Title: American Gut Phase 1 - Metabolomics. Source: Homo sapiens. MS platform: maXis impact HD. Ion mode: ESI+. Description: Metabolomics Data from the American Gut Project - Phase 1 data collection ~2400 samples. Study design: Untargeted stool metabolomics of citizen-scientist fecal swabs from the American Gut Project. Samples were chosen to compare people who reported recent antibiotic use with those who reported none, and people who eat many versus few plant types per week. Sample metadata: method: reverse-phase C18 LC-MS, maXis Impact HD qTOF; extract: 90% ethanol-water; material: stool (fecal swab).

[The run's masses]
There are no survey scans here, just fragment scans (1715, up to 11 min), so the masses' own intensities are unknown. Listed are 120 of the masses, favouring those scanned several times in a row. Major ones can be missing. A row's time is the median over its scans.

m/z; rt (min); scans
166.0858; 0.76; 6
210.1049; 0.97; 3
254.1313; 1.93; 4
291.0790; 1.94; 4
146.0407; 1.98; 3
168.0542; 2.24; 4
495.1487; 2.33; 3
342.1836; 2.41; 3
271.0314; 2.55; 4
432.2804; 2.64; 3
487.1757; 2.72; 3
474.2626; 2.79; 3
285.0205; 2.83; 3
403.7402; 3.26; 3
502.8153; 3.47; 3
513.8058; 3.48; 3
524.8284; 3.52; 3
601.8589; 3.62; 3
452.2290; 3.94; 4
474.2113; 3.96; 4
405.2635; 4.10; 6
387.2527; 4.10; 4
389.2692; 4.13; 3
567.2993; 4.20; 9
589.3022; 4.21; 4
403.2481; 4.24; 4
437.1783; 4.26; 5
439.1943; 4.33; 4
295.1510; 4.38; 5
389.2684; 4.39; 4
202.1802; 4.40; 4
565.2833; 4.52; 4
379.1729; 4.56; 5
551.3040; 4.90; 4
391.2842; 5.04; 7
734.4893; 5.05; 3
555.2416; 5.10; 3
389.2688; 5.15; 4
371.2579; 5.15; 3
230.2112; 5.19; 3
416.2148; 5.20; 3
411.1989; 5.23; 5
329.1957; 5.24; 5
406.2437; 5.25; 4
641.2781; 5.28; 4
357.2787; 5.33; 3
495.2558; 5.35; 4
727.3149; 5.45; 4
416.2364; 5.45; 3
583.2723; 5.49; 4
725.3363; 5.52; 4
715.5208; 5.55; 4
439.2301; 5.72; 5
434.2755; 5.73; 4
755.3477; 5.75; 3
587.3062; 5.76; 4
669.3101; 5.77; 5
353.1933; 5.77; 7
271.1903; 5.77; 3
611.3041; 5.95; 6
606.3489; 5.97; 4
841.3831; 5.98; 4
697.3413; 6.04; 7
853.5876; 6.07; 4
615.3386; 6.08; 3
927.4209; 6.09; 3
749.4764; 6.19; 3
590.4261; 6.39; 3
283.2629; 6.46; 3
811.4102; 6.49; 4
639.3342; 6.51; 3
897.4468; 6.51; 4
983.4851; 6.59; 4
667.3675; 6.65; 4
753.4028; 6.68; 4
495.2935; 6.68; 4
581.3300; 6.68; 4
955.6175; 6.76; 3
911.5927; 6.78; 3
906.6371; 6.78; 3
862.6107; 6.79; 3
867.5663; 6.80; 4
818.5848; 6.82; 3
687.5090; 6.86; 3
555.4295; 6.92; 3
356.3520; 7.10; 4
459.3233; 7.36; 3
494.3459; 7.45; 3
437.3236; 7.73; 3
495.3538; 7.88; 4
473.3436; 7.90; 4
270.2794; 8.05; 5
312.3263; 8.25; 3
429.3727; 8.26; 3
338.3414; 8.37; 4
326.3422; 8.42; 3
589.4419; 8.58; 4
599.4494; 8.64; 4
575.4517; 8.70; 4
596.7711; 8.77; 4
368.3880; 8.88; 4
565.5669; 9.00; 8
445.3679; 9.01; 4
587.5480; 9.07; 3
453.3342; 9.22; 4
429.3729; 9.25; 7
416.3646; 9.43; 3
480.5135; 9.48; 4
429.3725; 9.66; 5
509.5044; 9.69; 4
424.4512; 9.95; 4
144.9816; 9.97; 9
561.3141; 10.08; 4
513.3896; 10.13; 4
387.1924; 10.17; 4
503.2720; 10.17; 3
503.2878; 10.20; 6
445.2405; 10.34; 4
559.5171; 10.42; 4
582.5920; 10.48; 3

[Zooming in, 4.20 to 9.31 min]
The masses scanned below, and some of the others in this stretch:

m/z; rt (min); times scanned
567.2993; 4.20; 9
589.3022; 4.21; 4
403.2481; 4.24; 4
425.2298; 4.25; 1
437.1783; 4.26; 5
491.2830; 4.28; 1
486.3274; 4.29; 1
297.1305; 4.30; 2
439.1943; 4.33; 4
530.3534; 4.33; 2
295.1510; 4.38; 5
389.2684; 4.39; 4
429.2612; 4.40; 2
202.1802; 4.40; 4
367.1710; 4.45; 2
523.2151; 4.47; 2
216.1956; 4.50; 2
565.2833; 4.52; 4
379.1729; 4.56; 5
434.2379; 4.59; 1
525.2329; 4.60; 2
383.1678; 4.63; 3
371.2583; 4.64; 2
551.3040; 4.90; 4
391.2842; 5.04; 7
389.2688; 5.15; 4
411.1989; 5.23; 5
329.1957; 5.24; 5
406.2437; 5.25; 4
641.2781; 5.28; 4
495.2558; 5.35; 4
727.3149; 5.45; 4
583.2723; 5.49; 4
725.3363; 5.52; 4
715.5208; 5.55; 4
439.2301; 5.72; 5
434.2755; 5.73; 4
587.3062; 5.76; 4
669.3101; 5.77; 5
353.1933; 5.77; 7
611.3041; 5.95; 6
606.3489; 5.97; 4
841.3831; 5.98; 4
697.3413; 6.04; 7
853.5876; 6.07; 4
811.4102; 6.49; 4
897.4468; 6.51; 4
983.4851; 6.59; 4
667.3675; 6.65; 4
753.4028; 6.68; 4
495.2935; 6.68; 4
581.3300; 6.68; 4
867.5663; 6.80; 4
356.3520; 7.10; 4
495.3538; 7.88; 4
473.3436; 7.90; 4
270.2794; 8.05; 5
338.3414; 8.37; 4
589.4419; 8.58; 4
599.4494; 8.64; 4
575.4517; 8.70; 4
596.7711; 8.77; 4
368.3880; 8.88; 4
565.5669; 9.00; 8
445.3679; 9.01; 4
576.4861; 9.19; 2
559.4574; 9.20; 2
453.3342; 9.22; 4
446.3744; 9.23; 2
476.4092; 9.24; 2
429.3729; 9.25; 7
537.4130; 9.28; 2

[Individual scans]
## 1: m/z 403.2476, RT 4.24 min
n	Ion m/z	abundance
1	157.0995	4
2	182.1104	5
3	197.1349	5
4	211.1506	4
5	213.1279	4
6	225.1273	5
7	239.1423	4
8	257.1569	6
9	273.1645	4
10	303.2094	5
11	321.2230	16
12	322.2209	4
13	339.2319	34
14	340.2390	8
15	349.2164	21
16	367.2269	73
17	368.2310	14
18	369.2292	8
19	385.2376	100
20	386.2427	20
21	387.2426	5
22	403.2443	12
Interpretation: C24H34O5, [M+H]+: Dehydrocholic acid or an isomer (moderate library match). CC(CCC(=O)O)C1CCC2C3C(=O)CC4CC(=O)CCC4(C)C3CC(=O)C12C.
Peak assignments: m/z 213.1279 C15H17O+ (C9H18O4 lost); m/z 225.1273 C16H17O+ (C8H18O4 lost); m/z 239.1423 C17H19O+ (C7H16O4 lost); m/z 303.2094 C23H27+; m/z 339.2319 C23H31O2+ (CH2O2 + H2O lost); m/z 349.2164 C24H29O2+ (3 H2O lost); m/z 367.2269 C24H31O3+ (2 H2O lost); m/z 385.2376 C24H33O4+ (H2O lost); m/z 403.2443 precursor

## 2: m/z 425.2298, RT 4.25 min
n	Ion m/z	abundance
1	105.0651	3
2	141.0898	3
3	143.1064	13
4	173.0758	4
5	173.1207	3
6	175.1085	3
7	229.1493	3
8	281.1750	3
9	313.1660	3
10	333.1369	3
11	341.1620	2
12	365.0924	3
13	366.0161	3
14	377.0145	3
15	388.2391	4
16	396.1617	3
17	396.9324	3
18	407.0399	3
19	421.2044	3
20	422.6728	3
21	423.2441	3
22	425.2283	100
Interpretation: Elutes with scan 1, and the two masses fit one molecule, C24H34O5, as [M+H]+ there and [M+Na]+ here. That would make the ion C24H34NaO5+.

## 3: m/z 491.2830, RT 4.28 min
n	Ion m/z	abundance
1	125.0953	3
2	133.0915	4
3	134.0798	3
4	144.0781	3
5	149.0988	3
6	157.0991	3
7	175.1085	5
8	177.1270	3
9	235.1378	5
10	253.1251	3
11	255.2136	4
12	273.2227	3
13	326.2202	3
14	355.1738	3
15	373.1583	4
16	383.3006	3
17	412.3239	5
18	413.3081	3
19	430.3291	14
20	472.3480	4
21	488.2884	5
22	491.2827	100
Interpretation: Best ion formula, uncertain: C22H44NaO10+. This ion alone may not settle the call.

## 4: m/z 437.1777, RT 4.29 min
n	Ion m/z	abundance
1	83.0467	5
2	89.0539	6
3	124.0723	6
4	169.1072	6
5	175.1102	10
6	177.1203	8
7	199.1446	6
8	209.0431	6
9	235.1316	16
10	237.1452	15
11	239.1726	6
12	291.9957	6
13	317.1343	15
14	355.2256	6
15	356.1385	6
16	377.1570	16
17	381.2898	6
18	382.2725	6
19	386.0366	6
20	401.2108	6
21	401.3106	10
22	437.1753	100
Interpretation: Best ion formula, uncertain: C20H30NaO9+.

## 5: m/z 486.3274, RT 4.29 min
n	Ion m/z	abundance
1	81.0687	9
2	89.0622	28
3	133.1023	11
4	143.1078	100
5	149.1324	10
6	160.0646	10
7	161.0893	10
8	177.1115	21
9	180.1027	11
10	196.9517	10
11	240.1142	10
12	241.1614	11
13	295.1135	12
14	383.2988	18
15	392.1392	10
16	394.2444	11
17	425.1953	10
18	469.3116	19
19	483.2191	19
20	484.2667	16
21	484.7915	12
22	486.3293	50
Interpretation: Ion formula C22H48NO10+; adduct and structure open. A better scan would help confirm this.

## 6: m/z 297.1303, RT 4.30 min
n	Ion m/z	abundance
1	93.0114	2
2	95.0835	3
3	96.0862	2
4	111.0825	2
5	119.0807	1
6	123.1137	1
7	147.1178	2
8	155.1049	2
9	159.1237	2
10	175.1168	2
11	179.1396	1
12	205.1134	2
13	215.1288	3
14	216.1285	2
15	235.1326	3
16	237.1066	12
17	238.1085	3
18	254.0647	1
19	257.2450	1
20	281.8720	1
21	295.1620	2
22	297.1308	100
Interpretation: Ion formula C13H22NaO6+; adduct and structure open. A better scan would help confirm this.

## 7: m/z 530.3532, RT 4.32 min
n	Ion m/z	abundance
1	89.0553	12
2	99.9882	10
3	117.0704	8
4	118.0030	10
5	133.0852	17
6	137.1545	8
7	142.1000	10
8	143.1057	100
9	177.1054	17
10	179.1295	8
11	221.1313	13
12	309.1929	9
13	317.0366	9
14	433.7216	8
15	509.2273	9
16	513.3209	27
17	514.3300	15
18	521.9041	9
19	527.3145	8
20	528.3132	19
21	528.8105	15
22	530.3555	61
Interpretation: Ion formula C24H52NO11+; adduct and structure open. A better scan would help confirm this.

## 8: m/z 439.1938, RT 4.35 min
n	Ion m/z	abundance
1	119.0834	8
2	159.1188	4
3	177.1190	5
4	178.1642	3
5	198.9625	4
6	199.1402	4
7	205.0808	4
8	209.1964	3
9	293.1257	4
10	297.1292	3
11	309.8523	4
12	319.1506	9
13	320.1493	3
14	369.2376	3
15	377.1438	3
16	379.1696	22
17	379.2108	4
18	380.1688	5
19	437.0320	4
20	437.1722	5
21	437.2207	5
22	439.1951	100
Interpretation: Best ion formula, uncertain: C20H32NaO9+.

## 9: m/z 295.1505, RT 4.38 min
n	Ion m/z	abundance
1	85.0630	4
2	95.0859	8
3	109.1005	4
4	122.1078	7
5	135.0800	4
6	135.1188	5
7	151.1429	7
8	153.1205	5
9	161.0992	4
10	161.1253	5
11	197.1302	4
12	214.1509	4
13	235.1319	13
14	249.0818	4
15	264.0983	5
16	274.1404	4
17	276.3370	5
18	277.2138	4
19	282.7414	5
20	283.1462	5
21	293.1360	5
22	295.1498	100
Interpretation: Best ion formula, uncertain: C14H24NaO5+. A better scan would help confirm this.

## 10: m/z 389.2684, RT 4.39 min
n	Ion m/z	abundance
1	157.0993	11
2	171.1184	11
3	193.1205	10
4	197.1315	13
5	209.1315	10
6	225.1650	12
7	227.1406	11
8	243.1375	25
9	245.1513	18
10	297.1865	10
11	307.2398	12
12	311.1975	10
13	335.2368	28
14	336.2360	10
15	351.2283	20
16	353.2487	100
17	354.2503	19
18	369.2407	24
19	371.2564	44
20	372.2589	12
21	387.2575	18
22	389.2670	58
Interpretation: Ion formula C24H37O4+; adduct and structure open. A better scan would help confirm this. (p = 0.98).
Peak assignments: m/z 197.1315 C15H17+ (C9H20O4 lost); m/z 209.1315 C16H17+; m/z 243.1375 C16H19O2+ (C8H18O2 lost); m/z 307.2398 C23H31+; m/z 335.2368 C24H31O+ (3 H2O lost); m/z 353.2487 C24H33O2+ (2 H2O lost); m/z 371.2564 C24H35O3+ (H2O lost); m/z 389.2670 precursor

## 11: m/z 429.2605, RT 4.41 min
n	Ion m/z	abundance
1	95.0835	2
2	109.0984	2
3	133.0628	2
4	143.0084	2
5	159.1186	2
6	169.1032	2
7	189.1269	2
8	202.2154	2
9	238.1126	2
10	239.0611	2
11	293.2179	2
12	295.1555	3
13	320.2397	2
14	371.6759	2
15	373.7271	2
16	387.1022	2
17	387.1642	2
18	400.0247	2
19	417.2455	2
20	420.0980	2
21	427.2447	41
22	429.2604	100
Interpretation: Best ion formula, uncertain: C24H38NaO5+.

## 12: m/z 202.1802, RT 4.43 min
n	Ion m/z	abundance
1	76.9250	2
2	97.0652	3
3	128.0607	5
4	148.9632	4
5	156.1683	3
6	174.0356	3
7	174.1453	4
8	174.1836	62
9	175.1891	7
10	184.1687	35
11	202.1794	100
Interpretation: Ion formula C11H24NO2+; adduct and structure open. A better scan would help confirm this.

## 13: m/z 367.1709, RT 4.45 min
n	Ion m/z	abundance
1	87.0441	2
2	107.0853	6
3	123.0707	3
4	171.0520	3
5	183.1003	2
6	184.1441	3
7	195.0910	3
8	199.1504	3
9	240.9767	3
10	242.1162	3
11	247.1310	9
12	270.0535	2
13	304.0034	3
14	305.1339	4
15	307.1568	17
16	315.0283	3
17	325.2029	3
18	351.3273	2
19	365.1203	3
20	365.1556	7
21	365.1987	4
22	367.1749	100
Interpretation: By mass alone: 107.0853 C8H11+, 87.0441 C4H7O2+. No confident formula. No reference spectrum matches.

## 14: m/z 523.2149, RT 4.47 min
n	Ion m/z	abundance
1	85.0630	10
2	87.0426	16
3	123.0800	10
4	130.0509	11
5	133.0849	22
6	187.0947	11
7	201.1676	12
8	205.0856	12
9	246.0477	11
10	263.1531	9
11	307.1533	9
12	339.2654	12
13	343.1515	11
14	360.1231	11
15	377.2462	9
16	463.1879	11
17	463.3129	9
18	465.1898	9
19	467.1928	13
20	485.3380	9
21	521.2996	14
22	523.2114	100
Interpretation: Best ion formula, uncertain: C24H36NaO11+. A better scan would help confirm this.

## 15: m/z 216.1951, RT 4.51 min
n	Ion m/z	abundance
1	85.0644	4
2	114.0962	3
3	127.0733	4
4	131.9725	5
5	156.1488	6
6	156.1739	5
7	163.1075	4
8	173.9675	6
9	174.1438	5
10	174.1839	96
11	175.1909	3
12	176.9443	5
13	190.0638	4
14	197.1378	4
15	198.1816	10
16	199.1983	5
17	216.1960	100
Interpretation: Likely formula C12H25NO2 ([M+H]+, ion C12H26NO2+). A better scan would help confirm this. (p = 0.91).
Peak assignments: m/z 85.0644 C5H9O+ (C7H17NO lost); m/z 156.1739 C10H22N+ (C2H4O2 lost); m/z 174.1839 C10H24NO+ (C2H2O lost); m/z 216.1960 precursor
Candidates for C12H25NO2 [M+H]+, with the chance of each: CC(=O)NCCCCCCCCCCO (in silico) (9%); CCCCCCCCN(CCO)C(C)=O (in silico) (5%); other (86%)

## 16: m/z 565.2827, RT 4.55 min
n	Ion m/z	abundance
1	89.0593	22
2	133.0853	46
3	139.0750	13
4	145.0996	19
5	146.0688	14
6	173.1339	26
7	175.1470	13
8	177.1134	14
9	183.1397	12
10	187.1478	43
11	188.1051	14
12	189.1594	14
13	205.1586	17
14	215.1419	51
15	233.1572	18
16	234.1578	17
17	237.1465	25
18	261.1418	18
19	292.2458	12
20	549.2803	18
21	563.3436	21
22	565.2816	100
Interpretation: Best ion formula, uncertain: C30H45O8S+. A better scan would help confirm this.

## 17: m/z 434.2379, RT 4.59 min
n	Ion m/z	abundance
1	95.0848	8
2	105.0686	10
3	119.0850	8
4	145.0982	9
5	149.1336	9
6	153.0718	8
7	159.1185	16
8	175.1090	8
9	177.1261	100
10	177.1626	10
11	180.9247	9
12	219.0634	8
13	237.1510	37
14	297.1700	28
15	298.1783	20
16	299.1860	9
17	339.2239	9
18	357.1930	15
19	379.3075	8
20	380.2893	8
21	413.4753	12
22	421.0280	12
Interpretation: Best ion formula, uncertain: C20H36NO9+. (p = 0.68).
Peak assignments: m/z 95.0848 C7H11+; m/z 119.0850 C9H11+; m/z 177.1261 C12H17O+; m/z 177.1626 C13H21+; m/z 219.0634 C12H11O4+; m/z 237.1510 C17H19N+•; m/z 297.1700 C16H25O5+ (C4H11NO4 lost); m/z 298.1783 C19H24NO2+; m/z 299.1860 C16H27O5+ (C4H9NO4 lost)

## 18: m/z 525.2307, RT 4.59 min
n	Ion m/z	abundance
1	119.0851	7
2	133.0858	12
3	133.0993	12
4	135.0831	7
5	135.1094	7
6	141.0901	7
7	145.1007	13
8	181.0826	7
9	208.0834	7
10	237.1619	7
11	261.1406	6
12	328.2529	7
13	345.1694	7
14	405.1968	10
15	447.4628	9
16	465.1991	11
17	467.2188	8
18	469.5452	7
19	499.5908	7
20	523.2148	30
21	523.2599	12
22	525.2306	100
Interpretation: Best ion formula, uncertain: C24H38NaO11+. A better scan would help confirm this.

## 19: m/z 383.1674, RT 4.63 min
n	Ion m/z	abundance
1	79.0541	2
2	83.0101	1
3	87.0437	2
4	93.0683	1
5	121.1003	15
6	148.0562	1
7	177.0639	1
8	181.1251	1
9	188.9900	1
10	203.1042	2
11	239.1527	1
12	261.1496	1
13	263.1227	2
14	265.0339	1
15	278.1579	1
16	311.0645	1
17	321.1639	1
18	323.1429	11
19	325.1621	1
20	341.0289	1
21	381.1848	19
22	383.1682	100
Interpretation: Best ion formula, uncertain: C17H28NaO8+. A better scan would help confirm this.

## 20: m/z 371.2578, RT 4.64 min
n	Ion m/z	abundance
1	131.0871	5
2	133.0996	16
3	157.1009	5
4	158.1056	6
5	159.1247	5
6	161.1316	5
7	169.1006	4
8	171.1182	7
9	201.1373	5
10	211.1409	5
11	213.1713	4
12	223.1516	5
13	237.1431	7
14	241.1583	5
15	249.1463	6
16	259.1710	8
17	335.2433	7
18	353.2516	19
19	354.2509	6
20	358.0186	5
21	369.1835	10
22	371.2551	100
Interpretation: Best ion formula, uncertain: C24H35O3+.

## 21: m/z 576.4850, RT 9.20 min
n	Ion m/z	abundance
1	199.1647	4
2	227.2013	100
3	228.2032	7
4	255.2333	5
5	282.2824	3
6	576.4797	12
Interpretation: Best ion formula, uncertain: C32H66NO7+. This ion alone may not settle the call. (p = 0.76).
Peak assignments: m/z 227.2013 C14H27O2+; m/z 576.4797 precursor

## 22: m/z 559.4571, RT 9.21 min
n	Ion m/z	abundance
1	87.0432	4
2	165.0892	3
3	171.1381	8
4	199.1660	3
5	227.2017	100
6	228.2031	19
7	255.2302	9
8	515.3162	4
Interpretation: Ion formula C32H63O7+; adduct and structure open. A better scan would help confirm this.

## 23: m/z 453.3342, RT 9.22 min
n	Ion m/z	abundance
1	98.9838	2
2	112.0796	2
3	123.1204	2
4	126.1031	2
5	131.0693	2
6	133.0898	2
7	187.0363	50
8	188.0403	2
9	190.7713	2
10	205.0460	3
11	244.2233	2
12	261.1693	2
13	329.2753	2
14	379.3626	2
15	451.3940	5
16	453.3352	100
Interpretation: Ion formula C30H45O3+; adduct and structure open. A better scan would help confirm this.

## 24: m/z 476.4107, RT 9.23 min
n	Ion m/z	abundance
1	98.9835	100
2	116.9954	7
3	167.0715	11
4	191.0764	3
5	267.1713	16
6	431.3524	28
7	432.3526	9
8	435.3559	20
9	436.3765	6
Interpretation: Best ion formula, uncertain: C30H54NO3+. A better scan would help confirm this. Much of the strong signal is not assigned to this ion.

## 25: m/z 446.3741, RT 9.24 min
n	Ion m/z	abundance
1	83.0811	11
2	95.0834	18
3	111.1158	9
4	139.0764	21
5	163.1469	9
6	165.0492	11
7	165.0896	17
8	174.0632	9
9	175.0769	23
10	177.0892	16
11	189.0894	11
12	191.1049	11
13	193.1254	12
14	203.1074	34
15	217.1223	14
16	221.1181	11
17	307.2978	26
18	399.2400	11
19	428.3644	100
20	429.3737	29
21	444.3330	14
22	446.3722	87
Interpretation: Best ion formula, uncertain: C27H48N3O2+. (p = 0.57).
Peak assignments: m/z 111.1158 C8H15+; m/z 163.1469 C12H19+; m/z 165.0896 C8H11N3O+•; m/z 177.0892 C9H11N3O+•; m/z 189.0894 C10H11N3O+•; m/z 191.1049 C10H13N3O+•; m/z 203.1074 C13H15O2+; m/z 217.1223 C14H17O2+; m/z 221.1181 C16H15N+•; m/z 307.2978 C21H39O+ (C6H9N3O lost); m/z 428.3644 C27H46N3O+ (H2O lost); m/z 446.3722 precursor

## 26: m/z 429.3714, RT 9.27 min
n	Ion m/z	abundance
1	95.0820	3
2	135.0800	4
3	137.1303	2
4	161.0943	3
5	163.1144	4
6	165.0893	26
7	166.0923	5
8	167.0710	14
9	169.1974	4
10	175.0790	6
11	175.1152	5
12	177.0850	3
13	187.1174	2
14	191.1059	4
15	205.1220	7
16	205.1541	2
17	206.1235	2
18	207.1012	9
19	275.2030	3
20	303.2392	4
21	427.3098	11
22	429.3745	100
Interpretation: Best ion formula, uncertain: C29H49O2+.

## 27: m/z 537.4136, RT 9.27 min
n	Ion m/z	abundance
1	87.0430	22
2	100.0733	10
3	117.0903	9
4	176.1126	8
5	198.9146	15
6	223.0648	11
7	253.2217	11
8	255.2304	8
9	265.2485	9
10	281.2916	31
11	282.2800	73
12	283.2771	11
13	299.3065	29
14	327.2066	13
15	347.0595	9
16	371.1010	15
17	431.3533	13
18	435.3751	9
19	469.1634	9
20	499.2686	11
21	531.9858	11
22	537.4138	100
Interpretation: Best ion formula, uncertain: C30H58NaO6+. This ion alone may not settle the call. Much of the strong signal is not assigned to this ion.

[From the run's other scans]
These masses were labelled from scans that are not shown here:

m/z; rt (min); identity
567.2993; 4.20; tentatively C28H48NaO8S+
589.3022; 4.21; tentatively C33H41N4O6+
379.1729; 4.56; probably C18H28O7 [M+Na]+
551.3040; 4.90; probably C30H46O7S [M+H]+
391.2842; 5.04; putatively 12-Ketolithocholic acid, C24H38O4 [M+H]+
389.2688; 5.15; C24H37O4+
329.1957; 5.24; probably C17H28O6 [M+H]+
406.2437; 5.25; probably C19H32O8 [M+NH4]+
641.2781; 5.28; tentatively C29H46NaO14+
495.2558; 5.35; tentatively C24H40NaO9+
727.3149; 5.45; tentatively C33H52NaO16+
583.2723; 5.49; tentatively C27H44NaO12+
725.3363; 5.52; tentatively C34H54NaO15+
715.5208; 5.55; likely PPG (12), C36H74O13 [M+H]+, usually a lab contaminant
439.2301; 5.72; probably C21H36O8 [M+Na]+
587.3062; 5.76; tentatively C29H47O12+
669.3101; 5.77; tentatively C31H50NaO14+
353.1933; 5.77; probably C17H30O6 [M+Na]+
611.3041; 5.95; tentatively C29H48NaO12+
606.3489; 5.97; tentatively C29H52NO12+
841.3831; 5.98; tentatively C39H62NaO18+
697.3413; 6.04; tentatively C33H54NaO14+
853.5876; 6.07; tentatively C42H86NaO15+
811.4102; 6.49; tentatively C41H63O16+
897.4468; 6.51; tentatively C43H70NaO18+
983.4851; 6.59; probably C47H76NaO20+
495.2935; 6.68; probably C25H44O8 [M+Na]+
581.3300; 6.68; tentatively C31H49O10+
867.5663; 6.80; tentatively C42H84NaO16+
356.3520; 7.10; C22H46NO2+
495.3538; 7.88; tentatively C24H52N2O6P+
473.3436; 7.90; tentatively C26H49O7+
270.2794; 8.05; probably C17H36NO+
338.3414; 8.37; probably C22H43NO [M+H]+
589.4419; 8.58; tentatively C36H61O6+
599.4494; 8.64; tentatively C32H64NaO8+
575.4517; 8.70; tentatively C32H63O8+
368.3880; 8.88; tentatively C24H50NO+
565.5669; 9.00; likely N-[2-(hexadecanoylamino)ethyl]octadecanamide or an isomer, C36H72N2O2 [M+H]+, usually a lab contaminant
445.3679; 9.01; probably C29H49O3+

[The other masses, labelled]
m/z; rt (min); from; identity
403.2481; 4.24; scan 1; tentatively Dehydrocholic acid or an isomer, C24H34O5 [M+H]+
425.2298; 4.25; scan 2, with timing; probably [M+Na]+ of the molecule that gives 403.2481 (tentatively Dehydrocholic acid or an isomer)
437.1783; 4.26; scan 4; tentatively C20H30NaO9+
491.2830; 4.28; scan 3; tentatively C22H44NaO10+
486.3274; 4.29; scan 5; probably C22H48NO10+
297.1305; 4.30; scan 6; probably C13H22NaO6+
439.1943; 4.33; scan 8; tentatively C20H32NaO9+
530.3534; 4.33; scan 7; probably C24H52NO11+
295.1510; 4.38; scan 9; tentatively C14H24NaO5+
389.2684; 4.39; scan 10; probably C24H37O4+
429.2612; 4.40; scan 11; tentatively C24H38NaO5+
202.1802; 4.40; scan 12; probably C11H24NO2+
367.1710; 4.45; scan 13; not assigned
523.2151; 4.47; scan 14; tentatively C24H36NaO11+
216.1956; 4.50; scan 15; probably C12H25NO2 [M+H]+
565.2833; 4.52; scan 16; tentatively C30H45O8S+
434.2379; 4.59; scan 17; tentatively C20H36NO9+
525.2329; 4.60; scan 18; tentatively C24H38NaO11+
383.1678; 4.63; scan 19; tentatively C17H28NaO8+
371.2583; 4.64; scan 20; tentatively C24H35O3+
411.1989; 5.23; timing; probably [M+Na]+ of the molecule that gives 406.2437 (C19H32O8)
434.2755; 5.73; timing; probably [M+NH4]+ of the molecule that gives 439.2301 (C21H36O8)
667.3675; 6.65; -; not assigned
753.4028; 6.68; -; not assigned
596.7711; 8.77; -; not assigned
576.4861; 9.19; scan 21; tentatively C32H66NO7+
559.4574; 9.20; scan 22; probably C32H63O7+
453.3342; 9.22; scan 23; probably C30H45O3+
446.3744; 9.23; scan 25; tentatively C27H48N3O2+
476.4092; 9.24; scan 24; tentatively C30H54NO3+ (the spectrum may be mixed)
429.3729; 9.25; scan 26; tentatively C29H49O2+
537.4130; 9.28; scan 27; tentatively C30H58NaO6+ (the spectrum may be mixed)

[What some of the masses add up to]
- At 4.24 min, 2 masses probably come from one molecule, tentatively Dehydrocholic acid or an isomer (C24H34O5): 403.2481 [M+H]+ and 425.2298 [M+Na]+.
- At 5.25 min, 2 masses probably come from one molecule, C19H32O8: 406.2437 [M+NH4]+ and 411.1989 [M+Na]+.
- At 5.72 min, 2 masses probably come from one molecule, C21H36O8: 439.2301 [M+Na]+ and 434.2755 [M+NH4]+.